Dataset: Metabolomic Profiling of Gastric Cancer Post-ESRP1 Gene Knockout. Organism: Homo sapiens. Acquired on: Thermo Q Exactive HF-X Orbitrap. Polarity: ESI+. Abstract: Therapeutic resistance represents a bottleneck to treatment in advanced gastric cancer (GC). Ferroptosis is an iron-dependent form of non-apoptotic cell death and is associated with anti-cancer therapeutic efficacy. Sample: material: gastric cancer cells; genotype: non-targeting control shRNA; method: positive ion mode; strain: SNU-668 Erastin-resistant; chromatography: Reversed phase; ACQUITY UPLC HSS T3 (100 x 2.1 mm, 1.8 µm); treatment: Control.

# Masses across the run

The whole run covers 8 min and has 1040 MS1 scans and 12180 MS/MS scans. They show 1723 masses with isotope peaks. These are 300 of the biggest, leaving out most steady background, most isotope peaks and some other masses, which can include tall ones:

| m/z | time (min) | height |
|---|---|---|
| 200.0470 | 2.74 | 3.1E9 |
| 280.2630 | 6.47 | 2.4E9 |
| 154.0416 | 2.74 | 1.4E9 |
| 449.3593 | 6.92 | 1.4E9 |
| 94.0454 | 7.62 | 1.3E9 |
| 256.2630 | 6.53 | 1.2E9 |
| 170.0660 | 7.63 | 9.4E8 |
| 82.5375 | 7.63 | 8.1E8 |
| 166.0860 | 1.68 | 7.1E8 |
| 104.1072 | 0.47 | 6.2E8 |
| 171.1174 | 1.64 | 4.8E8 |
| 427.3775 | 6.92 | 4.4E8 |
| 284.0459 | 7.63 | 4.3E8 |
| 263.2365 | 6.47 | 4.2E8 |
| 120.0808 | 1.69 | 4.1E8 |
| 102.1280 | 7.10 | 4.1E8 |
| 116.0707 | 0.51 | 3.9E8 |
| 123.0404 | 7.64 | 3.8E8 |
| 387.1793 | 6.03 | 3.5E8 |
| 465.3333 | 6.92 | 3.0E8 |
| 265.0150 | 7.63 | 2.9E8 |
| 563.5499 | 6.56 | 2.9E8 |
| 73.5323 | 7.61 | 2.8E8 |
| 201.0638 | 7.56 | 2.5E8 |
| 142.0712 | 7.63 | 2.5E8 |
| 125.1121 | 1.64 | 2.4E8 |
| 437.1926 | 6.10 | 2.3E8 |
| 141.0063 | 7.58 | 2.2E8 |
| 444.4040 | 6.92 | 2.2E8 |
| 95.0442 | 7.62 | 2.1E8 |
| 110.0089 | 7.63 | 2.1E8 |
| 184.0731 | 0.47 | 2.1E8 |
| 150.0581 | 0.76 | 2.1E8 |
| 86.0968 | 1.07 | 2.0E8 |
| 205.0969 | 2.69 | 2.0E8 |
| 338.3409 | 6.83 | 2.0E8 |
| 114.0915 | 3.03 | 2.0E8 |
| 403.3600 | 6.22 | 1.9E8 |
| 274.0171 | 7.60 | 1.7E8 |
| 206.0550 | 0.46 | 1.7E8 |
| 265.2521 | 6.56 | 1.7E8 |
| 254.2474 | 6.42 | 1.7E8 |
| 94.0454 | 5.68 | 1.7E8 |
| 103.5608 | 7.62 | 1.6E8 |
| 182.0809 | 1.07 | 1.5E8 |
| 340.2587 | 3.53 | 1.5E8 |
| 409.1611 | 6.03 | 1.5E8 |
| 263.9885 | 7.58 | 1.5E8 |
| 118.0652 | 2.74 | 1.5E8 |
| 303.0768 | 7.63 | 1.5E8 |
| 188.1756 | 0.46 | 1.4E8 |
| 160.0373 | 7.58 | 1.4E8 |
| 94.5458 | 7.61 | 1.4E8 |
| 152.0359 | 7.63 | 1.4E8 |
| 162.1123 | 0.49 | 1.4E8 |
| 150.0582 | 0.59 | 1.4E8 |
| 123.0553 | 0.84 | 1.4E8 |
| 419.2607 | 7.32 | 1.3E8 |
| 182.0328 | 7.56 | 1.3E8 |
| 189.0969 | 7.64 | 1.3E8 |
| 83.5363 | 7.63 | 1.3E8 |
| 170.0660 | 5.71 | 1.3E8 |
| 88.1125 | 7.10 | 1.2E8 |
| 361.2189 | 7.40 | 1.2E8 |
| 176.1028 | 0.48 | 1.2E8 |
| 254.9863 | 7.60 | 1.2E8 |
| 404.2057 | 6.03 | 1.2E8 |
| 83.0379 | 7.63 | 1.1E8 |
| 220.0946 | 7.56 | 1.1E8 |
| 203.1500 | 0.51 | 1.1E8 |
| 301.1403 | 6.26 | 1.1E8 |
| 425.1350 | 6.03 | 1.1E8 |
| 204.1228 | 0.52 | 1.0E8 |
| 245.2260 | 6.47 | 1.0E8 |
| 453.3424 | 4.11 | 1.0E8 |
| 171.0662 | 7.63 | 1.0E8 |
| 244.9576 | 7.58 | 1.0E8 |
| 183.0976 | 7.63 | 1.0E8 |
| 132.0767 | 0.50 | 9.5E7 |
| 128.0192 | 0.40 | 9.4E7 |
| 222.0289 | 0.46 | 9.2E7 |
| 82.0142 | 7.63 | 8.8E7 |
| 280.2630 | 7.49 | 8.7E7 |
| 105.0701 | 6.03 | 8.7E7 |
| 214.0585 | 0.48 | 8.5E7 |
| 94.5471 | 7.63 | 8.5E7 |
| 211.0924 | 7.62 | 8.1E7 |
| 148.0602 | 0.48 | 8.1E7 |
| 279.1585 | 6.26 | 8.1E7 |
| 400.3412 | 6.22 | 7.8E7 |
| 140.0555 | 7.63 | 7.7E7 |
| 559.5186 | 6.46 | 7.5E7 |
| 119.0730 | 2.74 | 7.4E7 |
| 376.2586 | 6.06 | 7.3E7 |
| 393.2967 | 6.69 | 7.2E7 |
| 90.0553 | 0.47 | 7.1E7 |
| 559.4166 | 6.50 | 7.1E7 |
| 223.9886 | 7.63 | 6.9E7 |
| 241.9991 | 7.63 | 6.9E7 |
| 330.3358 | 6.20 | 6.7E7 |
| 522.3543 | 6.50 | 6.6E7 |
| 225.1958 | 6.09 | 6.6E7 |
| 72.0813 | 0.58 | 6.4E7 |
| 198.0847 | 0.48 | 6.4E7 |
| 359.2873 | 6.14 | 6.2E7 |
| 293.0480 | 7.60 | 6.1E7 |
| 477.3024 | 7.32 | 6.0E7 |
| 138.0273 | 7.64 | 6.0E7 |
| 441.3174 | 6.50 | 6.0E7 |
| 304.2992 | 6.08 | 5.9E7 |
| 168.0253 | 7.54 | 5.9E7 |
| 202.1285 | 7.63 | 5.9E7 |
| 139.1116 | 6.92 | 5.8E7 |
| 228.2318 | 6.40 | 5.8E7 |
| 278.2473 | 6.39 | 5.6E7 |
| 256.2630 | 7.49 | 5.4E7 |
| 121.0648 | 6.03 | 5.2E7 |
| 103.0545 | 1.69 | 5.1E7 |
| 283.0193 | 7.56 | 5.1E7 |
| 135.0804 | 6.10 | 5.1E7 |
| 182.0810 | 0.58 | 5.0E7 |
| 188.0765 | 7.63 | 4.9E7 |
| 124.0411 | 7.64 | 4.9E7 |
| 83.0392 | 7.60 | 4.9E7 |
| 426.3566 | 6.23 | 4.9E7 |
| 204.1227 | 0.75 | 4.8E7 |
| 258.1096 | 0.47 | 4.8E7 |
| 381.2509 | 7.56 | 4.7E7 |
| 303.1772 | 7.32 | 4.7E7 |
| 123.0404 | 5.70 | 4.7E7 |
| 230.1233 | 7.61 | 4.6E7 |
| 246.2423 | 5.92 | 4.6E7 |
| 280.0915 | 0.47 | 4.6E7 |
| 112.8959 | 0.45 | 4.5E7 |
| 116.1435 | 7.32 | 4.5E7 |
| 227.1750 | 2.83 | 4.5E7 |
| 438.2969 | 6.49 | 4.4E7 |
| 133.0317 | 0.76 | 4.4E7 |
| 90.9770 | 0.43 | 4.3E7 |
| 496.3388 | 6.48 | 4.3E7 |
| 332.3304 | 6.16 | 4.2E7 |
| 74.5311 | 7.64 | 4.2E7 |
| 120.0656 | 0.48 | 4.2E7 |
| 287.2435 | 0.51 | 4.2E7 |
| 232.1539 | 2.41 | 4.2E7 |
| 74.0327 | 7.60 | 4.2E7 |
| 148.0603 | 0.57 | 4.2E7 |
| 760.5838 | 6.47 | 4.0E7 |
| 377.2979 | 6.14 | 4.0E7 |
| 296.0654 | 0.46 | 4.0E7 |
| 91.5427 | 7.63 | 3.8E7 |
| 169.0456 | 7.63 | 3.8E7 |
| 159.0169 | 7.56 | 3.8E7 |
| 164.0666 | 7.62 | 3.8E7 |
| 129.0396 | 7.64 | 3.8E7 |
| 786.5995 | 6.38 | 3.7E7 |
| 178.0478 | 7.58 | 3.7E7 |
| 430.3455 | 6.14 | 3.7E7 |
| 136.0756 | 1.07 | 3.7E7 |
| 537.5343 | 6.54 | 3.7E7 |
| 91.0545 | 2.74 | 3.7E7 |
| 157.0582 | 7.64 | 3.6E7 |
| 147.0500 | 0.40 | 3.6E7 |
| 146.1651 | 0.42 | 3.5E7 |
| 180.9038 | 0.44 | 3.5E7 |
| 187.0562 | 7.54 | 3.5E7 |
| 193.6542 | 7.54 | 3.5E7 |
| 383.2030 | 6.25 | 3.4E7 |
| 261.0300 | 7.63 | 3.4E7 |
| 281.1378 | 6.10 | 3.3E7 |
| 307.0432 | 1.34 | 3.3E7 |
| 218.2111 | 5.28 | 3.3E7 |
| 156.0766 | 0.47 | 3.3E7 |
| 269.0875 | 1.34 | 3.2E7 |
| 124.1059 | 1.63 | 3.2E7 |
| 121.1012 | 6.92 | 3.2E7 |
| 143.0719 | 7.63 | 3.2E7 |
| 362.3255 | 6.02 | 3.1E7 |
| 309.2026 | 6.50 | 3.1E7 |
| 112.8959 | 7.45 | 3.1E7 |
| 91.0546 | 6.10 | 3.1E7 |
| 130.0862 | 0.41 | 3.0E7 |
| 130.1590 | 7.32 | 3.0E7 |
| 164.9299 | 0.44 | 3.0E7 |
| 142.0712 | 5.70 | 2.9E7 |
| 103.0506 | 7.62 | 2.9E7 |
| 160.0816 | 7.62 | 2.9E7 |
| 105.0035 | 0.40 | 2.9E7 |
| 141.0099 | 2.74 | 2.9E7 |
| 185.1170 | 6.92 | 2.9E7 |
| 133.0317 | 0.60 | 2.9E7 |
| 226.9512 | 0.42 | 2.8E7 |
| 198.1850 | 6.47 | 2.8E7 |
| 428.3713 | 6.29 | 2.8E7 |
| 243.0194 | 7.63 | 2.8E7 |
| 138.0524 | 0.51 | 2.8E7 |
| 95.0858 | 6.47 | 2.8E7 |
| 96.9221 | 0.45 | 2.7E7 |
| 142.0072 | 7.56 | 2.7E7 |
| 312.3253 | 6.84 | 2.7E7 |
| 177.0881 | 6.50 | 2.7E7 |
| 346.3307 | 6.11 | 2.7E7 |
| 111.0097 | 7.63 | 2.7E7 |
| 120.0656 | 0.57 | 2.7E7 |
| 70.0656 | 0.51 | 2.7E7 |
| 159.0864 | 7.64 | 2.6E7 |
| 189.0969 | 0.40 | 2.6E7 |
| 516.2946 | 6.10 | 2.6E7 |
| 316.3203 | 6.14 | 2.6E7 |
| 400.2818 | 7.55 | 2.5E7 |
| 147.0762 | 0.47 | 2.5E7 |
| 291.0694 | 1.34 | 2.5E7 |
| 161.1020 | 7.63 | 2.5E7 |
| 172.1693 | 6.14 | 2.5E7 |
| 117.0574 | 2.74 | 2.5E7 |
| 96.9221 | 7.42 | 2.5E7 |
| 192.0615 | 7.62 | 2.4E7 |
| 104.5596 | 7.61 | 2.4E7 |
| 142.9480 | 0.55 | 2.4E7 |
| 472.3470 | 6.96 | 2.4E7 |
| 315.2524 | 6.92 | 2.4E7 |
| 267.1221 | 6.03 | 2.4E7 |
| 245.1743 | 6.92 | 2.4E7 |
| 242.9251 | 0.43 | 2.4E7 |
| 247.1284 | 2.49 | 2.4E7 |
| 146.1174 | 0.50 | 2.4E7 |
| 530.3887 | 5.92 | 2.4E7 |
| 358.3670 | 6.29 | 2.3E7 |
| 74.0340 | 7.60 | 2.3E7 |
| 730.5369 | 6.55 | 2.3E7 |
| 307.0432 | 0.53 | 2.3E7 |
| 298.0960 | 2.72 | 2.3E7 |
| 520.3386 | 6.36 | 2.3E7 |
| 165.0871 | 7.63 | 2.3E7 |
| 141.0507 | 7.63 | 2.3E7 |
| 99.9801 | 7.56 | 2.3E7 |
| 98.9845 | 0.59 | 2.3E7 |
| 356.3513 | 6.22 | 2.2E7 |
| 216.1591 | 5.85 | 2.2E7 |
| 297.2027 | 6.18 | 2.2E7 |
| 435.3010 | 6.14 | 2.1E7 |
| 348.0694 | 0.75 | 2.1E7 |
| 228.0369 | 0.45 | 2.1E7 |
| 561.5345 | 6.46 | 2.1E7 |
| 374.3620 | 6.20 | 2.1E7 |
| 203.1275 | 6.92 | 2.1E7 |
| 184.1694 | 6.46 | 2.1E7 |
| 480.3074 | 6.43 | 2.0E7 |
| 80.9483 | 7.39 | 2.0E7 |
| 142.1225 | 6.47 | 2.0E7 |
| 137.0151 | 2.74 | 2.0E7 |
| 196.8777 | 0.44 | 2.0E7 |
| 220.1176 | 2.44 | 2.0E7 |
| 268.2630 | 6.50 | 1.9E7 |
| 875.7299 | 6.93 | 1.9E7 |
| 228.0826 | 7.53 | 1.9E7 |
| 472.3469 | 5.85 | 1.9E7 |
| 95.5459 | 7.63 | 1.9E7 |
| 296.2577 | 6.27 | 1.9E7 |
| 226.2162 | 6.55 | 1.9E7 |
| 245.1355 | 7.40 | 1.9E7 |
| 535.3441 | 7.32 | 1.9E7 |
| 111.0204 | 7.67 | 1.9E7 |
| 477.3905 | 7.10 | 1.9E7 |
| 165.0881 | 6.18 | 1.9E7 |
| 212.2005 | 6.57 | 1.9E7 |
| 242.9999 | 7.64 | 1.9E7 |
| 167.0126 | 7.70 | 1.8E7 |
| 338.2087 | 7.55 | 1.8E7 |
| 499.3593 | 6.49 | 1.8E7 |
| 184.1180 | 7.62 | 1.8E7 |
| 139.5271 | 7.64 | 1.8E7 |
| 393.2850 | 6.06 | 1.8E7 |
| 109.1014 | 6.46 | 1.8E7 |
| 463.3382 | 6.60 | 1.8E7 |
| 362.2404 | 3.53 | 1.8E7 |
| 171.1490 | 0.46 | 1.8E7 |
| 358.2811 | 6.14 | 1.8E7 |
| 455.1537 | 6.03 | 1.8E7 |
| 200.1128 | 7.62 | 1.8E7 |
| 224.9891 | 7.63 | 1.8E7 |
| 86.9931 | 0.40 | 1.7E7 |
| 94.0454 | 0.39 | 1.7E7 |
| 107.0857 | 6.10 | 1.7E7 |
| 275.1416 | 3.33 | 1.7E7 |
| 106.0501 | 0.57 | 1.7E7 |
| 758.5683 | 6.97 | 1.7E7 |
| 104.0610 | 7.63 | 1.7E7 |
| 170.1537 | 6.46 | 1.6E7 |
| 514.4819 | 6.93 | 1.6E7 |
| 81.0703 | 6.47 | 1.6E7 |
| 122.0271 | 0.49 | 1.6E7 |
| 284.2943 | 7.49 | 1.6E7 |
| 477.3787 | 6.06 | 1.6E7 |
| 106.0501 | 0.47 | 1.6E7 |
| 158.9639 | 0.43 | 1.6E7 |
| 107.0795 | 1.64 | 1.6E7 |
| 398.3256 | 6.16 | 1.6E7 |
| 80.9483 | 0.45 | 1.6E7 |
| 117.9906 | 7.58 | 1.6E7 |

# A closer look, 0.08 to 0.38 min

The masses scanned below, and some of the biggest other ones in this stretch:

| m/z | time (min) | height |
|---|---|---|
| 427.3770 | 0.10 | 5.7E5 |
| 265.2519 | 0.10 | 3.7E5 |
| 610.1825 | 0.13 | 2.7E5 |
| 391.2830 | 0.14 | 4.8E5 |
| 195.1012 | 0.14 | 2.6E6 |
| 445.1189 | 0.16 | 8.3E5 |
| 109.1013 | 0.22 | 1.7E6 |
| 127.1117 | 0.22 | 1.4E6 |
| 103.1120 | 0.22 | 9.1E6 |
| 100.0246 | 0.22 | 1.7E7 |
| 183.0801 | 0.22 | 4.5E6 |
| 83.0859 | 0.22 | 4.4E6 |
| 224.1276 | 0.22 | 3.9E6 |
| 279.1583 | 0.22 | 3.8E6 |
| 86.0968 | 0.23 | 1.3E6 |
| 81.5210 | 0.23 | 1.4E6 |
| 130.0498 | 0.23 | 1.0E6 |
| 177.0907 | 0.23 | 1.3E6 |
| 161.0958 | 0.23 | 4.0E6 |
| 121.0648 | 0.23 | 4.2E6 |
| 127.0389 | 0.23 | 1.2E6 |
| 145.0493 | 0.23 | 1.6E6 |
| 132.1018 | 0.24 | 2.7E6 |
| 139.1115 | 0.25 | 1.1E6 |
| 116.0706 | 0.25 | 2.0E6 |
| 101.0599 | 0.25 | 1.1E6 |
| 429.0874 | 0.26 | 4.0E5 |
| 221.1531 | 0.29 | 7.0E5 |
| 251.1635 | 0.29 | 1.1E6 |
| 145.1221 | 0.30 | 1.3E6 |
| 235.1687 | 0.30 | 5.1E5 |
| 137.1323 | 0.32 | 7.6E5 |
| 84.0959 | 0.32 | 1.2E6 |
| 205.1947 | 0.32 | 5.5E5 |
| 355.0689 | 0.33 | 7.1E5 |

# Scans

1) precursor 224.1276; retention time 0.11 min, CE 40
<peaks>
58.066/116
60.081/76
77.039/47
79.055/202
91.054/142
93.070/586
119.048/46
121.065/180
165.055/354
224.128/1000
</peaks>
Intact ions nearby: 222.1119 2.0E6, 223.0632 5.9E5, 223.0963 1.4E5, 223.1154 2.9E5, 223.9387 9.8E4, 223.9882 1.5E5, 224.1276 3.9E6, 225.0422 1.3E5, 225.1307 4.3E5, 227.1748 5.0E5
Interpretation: Ion formula C12H18NO3+; adduct and structure open. (p = 1.00).
Possible structures for C12H18NO3 [M]+ (probability): 10% tyrosine betaine, C[N+](C)(C)C(Cc1ccc(O)cc1)C(=O)O; 5% C[N+](C)(C)CC(OC(=O)O)c1ccccc1 (in silico); 85% something else
Assigned peaks: 224.128: C12H18NO3+ (precursor); 165.055: C9H9O3+ (loss of C3H9N); 121.065: C8H9O+; 119.048: C8H7O+; 93.070: C7H9+; 91.054: C7H7+; 79.055: C6H7+; 77.039: C6H5+; 60.081: C3H10N+; 58.066: C3H8N+

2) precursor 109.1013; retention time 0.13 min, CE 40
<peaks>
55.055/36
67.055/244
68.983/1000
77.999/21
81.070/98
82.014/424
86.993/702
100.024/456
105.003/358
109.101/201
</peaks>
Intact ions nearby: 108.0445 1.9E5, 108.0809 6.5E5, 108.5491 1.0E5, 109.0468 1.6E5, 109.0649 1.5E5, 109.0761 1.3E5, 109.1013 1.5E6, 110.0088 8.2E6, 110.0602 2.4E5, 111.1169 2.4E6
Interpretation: Ion formula probably C8H13+. Possibly formed in the source. Some main peaks are unassigned, so the spectrum may be mixed.

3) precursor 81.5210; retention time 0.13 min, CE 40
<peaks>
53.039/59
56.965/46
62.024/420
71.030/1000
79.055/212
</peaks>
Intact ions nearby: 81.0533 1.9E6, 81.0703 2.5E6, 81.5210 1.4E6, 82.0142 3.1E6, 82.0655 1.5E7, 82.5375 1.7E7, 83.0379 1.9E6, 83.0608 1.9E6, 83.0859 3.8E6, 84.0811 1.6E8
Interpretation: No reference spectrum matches. No confident formula. The spectrum may be mixed.

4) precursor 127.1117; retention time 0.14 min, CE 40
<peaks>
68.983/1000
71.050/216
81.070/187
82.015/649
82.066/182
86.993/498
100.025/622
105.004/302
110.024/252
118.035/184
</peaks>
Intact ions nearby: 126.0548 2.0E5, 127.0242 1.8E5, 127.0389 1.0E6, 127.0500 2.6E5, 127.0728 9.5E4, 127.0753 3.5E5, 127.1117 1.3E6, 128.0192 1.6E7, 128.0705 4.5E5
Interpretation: Ion formula probably C8H15O+. This ion alone may not settle the call. Some main peaks are unassigned, so the spectrum may be mixed. The spectrum may be mixed.

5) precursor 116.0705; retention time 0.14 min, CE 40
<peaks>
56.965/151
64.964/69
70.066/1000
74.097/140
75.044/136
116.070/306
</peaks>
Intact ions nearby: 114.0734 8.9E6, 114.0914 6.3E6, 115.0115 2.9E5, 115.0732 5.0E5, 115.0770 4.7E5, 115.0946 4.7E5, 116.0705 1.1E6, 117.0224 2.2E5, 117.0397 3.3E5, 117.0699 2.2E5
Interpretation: C5H10NO2+; most likely C5H9NO2 as [M+H]+. No structure assigned. (p = 0.81).
Possible structures for C5H9NO2 [M+H]+ (probability): 41% Proline, O=C(O)C1CCCN1; 59% something else
Assigned peaks: 116.070: C5H10NO2+ (precursor); 75.044: C3H7O2+ (loss of C2H3N); 70.066: C4H8N+ (loss of CH2O2)

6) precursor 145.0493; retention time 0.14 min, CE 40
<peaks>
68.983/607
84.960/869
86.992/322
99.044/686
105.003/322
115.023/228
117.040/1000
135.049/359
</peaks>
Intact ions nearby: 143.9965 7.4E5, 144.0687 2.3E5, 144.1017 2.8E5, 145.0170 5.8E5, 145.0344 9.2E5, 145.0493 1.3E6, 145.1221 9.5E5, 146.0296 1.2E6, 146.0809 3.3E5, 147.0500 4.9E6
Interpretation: Ion formula C6H9O4+; adduct and structure open. Some main peaks are unassigned, so the spectrum may be mixed. The spectrum may be mixed.

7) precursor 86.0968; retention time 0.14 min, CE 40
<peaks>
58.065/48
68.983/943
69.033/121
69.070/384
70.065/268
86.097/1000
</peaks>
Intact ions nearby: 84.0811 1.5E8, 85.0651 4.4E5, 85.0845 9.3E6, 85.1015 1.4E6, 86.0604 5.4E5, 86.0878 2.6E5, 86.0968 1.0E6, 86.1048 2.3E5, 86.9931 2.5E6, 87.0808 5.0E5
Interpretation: C5H12N+; most likely C5H11N as [M+H]+. No structure assigned. The spectrum may be mixed.

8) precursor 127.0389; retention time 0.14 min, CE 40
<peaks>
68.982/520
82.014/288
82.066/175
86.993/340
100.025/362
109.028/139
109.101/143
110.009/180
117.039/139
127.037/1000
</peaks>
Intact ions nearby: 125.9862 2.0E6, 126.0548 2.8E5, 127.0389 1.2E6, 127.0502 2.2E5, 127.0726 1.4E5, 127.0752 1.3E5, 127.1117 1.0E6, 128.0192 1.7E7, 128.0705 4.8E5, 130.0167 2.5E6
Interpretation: Reads as magnesium adduct ion (MgC8H7+). (p = 0.51) The spectrum may be mixed.

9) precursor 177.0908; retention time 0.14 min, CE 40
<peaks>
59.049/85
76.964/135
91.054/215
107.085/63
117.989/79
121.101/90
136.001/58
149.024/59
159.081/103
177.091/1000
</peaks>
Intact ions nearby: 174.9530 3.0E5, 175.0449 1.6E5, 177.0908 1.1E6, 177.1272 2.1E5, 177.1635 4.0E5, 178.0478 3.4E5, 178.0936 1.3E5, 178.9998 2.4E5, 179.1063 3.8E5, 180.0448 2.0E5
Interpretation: Ion formula C11H13O2+; adduct and structure open. (p = 0.97).
Possible structures for C11H12O2 [M+H]+ (probability): 21% Allyl phenylacetate, C=CCOC(=O)Cc1ccccc1; 79% something else
Assigned peaks: 177.091: C11H13O2+ (precursor); 159.081: C11H11O+ (loss of H2O); 121.101: C9H13+ (loss of C2O2); 107.085: C8H11+ (loss of C3H2O2); 91.054: C7H7+ (loss of C4H6O2); 59.049: C3H7O+

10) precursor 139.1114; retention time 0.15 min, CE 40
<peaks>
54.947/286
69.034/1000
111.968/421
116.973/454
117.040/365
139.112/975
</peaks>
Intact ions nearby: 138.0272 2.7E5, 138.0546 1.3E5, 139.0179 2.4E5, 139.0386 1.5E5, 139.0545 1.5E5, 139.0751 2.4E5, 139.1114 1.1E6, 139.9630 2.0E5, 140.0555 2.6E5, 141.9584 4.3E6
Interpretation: Ion formula C9H15O+; adduct and structure open.

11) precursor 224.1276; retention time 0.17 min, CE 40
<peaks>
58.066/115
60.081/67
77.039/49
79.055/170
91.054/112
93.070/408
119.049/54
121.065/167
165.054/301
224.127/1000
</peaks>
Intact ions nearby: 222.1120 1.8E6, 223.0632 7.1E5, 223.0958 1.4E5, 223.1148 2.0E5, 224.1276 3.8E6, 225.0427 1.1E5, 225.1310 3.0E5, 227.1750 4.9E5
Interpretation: Ion formula C12H18NO3+; adduct and structure open. (p = 1.00).
Possible structures for C12H18NO3 [M]+ (probability): 10% tyrosine betaine, C[N+](C)(C)C(Cc1ccc(O)cc1)C(=O)O; 5% C[N+](C)(C)CC(OC(=O)O)c1ccccc1 (in silico); 85% something else
Assigned peaks: 224.127: C12H18NO3+ (precursor); 165.054: C9H9O3+ (loss of C3H9N); 121.065: C8H9O+; 119.049: C8H7O+; 93.070: C7H9+; 91.054: C7H7+; 79.055: C6H7+; 77.039: C6H5+; 60.081: C3H10N+; 58.066: C3H8N+

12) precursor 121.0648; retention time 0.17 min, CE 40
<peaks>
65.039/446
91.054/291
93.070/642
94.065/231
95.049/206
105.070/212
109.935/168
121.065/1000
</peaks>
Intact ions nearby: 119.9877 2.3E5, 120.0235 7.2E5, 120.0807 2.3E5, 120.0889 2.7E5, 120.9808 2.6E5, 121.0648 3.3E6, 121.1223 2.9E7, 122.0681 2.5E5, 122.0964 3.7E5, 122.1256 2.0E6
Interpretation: Ion formula C8H9O+; adduct and structure open. (p = 0.99).
Assigned peaks: 121.065: C8H9O+ (precursor); 95.049: C6H7O+ (loss of C2H2); 93.070: C7H9+ (loss of CO); 91.054: C7H7+ (loss of CH2O); 65.039: C5H5+ (loss of C3H4O)

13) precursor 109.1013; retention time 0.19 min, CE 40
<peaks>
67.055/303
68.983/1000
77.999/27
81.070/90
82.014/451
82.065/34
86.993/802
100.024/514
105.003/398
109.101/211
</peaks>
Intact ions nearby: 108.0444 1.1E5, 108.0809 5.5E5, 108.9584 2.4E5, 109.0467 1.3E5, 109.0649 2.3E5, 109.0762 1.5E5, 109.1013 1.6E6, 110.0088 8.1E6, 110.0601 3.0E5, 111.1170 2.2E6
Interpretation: Ion formula probably C8H13+. Possibly formed in the source. Some main peaks are unassigned, so the spectrum may be mixed.

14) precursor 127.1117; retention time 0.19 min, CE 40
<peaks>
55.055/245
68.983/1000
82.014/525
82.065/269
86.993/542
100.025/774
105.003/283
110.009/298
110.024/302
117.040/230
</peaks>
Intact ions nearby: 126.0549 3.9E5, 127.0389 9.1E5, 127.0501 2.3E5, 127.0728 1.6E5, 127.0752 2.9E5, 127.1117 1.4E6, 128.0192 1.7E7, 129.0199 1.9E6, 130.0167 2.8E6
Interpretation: Ion formula probably C8H15O+. This ion alone may not settle the call. Some main peaks are unassigned, so the spectrum may be mixed. The spectrum may be mixed.

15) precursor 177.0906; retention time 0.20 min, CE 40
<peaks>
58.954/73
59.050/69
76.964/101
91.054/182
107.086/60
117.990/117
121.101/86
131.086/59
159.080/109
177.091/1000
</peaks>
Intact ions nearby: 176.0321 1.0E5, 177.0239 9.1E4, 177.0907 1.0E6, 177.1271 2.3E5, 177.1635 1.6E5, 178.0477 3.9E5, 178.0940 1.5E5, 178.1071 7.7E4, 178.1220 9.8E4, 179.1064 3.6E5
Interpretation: Ion formula C11H13O2+; adduct and structure open. (p = 0.97).
Possible structures for C11H12O2 [M+H]+ (probability): 21% Allyl phenylacetate, C=CCOC(=O)Cc1ccccc1; 79% something else
Assigned peaks: 177.091: C11H13O2+ (precursor); 159.080: C11H11O+ (loss of H2O); 131.086: C10H11+ (loss of CH2O2); 121.101: C9H13+ (loss of C2O2); 107.086: C8H11+ (loss of C3H2O2); 91.054: C7H7+ (loss of C4H6O2); 59.050: C3H7O+

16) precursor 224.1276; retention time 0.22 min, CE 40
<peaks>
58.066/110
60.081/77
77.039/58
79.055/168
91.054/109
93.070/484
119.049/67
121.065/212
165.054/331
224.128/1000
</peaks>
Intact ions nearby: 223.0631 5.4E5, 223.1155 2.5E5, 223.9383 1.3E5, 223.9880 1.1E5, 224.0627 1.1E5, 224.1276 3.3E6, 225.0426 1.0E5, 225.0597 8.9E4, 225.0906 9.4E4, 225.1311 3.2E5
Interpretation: Ion formula C12H18NO3+; adduct and structure open. (p = 1.00).
Possible structures for C12H18NO3 [M]+ (probability): 10% tyrosine betaine, C[N+](C)(C)C(Cc1ccc(O)cc1)C(=O)O; 5% C[N+](C)(C)CC(OC(=O)O)c1ccccc1 (in silico); 85% something else
Assigned peaks: 224.128: C12H18NO3+ (precursor); 165.054: C9H9O3+ (loss of C3H9N); 121.065: C8H9O+; 119.049: C8H7O+; 93.070: C7H9+; 91.054: C7H7+; 79.055: C6H7+; 77.039: C6H5+; 60.081: C3H10N+; 58.066: C3H8N+

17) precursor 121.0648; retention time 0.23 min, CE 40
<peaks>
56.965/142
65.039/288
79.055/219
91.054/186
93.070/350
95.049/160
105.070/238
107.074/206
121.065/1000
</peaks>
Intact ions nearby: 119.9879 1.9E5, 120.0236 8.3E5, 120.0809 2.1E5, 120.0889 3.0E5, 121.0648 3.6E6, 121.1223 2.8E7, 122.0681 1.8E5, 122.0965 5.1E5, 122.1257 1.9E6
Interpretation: Ion formula C8H9O+; adduct and structure open. (p = 0.98).
Assigned peaks: 121.065: C8H9O+ (precursor); 95.049: C6H7O+ (loss of C2H2); 93.070: C7H9+ (loss of CO); 91.054: C7H7+ (loss of CH2O); 79.055: C6H7+ (loss of C2H2O); 65.039: C5H5+ (loss of C3H4O)

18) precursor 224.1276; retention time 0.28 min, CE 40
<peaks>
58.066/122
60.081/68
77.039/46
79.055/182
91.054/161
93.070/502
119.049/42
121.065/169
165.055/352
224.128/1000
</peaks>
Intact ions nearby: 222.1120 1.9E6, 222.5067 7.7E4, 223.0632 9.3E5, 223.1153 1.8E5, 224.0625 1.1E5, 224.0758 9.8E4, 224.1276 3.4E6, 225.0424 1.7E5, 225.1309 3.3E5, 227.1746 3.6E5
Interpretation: Ion formula C12H18NO3+; adduct and structure open. (p = 1.00).
Possible structures for C12H18NO3 [M]+ (probability): 10% tyrosine betaine, C[N+](C)(C)C(Cc1ccc(O)cc1)C(=O)O; 5% C[N+](C)(C)CC(OC(=O)O)c1ccccc1 (in silico); 85% something else
Assigned peaks: 224.128: C12H18NO3+ (precursor); 165.055: C9H9O3+ (loss of C3H9N); 121.065: C8H9O+; 119.049: C8H7O+; 93.070: C7H9+; 91.054: C7H7+; 79.055: C6H7+; 77.039: C6H5+; 60.081: C3H10N+; 58.066: C3H8N+

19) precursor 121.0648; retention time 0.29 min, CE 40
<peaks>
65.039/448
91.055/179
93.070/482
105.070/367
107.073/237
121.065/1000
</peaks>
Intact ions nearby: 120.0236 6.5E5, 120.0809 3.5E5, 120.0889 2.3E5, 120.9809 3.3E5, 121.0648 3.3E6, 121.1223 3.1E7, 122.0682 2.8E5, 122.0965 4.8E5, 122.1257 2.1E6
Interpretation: Ion formula C8H9O+; adduct and structure open. (p = 0.98).
Assigned peaks: 121.065: C8H9O+ (precursor); 93.070: C7H9+ (loss of CO); 65.039: C5H5+ (loss of C3H4O)

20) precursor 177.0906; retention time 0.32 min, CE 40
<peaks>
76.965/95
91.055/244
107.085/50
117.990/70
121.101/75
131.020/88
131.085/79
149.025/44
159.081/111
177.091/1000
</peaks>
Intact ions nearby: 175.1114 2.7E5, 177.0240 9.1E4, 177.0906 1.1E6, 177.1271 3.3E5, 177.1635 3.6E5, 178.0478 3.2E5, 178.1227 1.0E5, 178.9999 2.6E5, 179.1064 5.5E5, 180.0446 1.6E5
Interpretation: Ion formula C11H13O2+; adduct and structure open. (p = 0.97).
Possible structures for C11H12O2 [M+H]+ (probability): 21% Allyl phenylacetate, C=CCOC(=O)Cc1ccccc1; 79% something else
Assigned peaks: 177.091: C11H13O2+ (precursor); 159.081: C11H11O+ (loss of H2O); 131.085: C10H11+ (loss of CH2O2); 121.101: C9H13+ (loss of C2O2); 107.085: C8H11+ (loss of C3H2O2); 91.055: C7H7+ (loss of C4H6O2)

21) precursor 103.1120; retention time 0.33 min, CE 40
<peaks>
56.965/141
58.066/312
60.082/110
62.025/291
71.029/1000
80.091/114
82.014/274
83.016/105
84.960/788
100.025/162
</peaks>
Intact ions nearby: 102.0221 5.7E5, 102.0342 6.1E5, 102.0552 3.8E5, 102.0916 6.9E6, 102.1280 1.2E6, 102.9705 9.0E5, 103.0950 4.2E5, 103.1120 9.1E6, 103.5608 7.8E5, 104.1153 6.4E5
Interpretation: Ion formula probably C6H15O+. This ion alone may not settle the call. Some main peaks are unassigned, so the spectrum may be mixed.

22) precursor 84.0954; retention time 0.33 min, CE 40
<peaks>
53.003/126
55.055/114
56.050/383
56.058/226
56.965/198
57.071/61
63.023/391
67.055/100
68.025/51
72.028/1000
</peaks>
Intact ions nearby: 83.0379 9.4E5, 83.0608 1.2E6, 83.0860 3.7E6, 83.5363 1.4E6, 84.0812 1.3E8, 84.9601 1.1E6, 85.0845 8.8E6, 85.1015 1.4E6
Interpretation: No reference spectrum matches. No confident formula. The spectrum may be mixed.

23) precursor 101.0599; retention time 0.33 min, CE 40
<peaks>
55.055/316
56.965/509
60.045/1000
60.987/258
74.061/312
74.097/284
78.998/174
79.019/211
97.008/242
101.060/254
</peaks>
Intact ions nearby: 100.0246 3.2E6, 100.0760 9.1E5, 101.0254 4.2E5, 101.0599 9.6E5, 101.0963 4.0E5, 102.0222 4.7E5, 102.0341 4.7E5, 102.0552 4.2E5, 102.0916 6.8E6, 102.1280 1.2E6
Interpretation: Ion formula probably C5H9O2+. The call may need more than this one scan. Some main peaks are unassigned, so the spectrum may be mixed. The spectrum may be mixed.

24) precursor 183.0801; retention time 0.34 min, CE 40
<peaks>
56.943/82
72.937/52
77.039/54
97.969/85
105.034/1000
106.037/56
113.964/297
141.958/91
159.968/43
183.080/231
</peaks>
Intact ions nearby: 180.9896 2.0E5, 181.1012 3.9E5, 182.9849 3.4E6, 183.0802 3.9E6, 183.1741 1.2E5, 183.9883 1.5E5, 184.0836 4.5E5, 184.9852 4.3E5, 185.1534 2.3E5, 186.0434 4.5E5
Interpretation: Tentatively Benzophenone, O=C(c1ccccc1)c1ccccc1 or a related isomer (C13H10O, [M+H]+). (p = 0.68). Likely class: Benzene and substituted derivatives.
Possible structures for C13H10O [M+H]+ (probability): 48% Benzophenone, O=C(c1ccccc1)c1ccccc1; 52% something else
Assigned peaks: 183.080: C13H11O+ (precursor); 105.034: C7H5O+ (loss of C6H6); 77.039: C6H5+

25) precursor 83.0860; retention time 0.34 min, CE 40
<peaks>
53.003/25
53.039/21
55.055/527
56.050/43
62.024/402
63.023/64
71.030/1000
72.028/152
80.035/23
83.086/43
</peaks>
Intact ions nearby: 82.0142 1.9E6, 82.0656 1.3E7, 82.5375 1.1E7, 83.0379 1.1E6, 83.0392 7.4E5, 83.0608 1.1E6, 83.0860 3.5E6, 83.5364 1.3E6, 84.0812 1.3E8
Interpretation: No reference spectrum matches. No confident formula. Mass differences fit C2H4 to 55.055. Fragments with one fitting formula: 55.055 C4H7+. The spectrum may be mixed.

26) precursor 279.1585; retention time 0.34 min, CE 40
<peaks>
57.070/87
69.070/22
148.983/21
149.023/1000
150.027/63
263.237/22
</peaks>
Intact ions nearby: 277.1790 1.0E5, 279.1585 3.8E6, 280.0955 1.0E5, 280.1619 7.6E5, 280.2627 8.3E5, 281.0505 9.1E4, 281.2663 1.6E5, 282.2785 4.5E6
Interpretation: C16H23O4+; most likely C16H22O4 as [M+H]+. No structure assigned. (p = 1.00). Likely class: Benzene and substituted derivatives.
Assigned peaks: 149.023: C8H5O3+; 57.070: C4H9+

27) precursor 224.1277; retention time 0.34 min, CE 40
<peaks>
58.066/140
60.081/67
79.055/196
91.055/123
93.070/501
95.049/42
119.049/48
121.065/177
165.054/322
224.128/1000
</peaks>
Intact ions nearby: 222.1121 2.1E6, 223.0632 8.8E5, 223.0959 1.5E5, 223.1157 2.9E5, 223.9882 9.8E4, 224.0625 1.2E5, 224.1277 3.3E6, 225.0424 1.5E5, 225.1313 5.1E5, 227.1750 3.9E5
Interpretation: Ion formula C12H18NO3+; adduct and structure open. (p = 1.00).
Possible structures for C12H18NO3 [M]+ (probability): 10% tyrosine betaine, C[N+](C)(C)C(Cc1ccc(O)cc1)C(=O)O; 5% C[N+](C)(C)CC(OC(=O)O)c1ccccc1 (in silico); 85% something else
Assigned peaks: 224.128: C12H18NO3+ (precursor); 165.054: C9H9O3+ (loss of C3H9N); 121.065: C8H9O+; 119.049: C8H7O+; 95.049: C6H7O+; 93.070: C7H9+; 91.055: C7H7+; 79.055: C6H7+; 60.081: C3H10N+; 58.066: C3H8N+

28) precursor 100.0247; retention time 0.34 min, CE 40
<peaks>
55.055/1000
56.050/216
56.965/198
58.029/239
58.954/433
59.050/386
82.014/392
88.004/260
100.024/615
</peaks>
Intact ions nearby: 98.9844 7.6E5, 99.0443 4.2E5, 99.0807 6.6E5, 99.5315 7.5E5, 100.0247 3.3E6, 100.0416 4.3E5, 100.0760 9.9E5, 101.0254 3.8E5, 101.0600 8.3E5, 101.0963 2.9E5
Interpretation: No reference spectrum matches. No confident formula. Mass differences fit H2O to 82.014.

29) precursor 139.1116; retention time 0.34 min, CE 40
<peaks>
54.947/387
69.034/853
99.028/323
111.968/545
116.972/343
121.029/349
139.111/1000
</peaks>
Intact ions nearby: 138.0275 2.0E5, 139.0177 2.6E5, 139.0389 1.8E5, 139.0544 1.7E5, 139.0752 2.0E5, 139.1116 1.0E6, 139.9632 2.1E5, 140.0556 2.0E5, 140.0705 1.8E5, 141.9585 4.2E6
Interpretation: Ion formula C9H15O+; adduct and structure open. Some main peaks are unassigned, so the spectrum may be mixed.

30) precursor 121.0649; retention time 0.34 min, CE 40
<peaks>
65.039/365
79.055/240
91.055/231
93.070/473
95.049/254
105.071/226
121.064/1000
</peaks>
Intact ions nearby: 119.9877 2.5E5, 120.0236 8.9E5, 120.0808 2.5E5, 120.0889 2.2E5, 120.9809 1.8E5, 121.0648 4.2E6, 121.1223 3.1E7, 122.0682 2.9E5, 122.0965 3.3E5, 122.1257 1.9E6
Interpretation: Ion formula C8H9O+; adduct and structure open. (p = 0.98).
Assigned peaks: 121.064: C8H9O+ (precursor); 95.049: C6H7O+ (loss of C2H2); 93.070: C7H9+ (loss of CO); 91.055: C7H7+ (loss of CH2O); 79.055: C6H7+ (loss of C2H2O); 65.039: C5H5+ (loss of C3H4O)

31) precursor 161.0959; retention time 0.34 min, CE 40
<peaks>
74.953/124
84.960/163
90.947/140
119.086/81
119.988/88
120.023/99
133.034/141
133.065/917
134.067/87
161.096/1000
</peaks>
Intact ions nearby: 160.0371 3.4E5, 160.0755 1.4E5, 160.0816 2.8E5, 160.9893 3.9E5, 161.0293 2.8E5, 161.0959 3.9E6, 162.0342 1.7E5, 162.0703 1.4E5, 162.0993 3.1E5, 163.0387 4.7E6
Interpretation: C11H13O+; most likely C11H12O as [M+H]+. No structure assigned. (p = 0.81).
Possible structures (probability): 7% Ethyl 3-phenylpropionate, CCOC(=O)CCc1ccccc1 as [M+H-H2O]+; 4% 1-(4-prop-2-enylphenyl)ethanone, C=CCc1ccc(C(C)=O)cc1 as [M+H]+; 89% something else
Assigned peaks: 161.096: C11H13O+ (precursor); 133.065: C9H9O+ (loss of C2H4); 119.086: C9H11+ (loss of C2H2O)

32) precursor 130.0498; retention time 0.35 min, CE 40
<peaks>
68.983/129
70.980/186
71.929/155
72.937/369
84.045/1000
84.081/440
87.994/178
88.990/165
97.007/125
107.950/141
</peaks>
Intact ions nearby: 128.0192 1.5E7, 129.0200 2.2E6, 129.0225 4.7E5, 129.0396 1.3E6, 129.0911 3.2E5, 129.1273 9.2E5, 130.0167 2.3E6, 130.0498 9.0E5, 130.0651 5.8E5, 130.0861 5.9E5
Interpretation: C5H8NO3+; most likely C5H7NO3 as [M+H]+. No structure assigned. The spectrum may be mixed.

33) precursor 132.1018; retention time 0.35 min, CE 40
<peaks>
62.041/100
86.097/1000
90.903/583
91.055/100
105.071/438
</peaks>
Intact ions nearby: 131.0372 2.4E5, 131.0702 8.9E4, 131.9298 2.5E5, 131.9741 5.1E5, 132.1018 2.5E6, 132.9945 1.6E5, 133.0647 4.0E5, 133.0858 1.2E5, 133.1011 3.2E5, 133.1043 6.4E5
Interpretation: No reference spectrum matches. No confident formula. Mass differences fit CH2O2 to 86.097. Fragments with one fitting formula: 86.097 C5H12N+. Possible markers: 86.097 (leucine or isoleucine immonium).

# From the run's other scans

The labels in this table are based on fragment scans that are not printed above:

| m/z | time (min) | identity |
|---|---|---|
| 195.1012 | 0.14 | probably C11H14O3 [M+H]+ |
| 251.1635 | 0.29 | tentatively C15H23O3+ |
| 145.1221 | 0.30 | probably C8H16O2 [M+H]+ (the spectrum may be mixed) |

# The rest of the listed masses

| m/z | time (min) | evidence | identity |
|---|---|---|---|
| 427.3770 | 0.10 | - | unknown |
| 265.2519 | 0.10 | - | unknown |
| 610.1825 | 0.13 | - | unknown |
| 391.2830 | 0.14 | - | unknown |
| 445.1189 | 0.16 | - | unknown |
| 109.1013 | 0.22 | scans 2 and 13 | tentatively C8H13+ (the spectrum may be mixed) |
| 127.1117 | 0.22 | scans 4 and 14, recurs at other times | tentatively C8H15O+ (the spectrum may be mixed) (perhaps background, or a peak's tail) |
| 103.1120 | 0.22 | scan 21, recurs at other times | tentatively C6H15O+ (the spectrum may be mixed) (perhaps background, or a peak's tail) |
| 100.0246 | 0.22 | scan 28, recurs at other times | unknown (perhaps background, or a peak's tail) |
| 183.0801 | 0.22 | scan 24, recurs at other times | tentatively Benzophenone or an isomer, C13H10O [M+H]+, usually a lab contaminant (perhaps background, or a peak's tail) |
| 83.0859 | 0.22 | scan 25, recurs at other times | unknown (perhaps background, or a peak's tail) |
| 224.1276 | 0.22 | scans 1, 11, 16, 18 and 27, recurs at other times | C12H18NO3+ (perhaps background, or a peak's tail) |
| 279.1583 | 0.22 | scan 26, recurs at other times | probably C16H22O4 [M+H]+ (perhaps background, or a peak's tail) |
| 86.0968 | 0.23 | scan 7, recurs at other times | probably C5H11N [M+H]+ (the spectrum may be mixed) (perhaps background, or a peak's tail) |
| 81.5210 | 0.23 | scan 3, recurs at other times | unknown (perhaps background, or a peak's tail) |
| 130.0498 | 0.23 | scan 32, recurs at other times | probably C5H7NO3 [M+H]+ (the spectrum may be mixed) (perhaps background, or a peak's tail) |
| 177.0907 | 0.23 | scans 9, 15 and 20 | C11H13O2+ |
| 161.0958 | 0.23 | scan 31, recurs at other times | probably C11H12O [M+H]+ (perhaps background, or a peak's tail) |
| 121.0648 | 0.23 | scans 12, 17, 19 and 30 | C8H9O+ |
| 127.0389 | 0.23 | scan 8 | probably a magnesium adduct ion |
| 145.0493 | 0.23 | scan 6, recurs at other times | probably C6H9O4+ (the spectrum may be mixed) (perhaps background, or a peak's tail) |
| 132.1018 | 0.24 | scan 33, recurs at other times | unknown (perhaps background, or a peak's tail) |
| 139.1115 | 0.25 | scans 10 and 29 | probably C9H15O+ |
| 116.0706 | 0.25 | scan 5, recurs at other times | probably C5H9NO2 [M+H]+ (perhaps background, or a peak's tail) |
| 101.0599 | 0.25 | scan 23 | tentatively C5H9O2+ (the spectrum may be mixed) |
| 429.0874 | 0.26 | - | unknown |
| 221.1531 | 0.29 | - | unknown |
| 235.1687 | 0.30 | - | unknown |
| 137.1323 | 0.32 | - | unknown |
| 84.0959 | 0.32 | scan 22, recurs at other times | unknown (perhaps background, or a peak's tail) |
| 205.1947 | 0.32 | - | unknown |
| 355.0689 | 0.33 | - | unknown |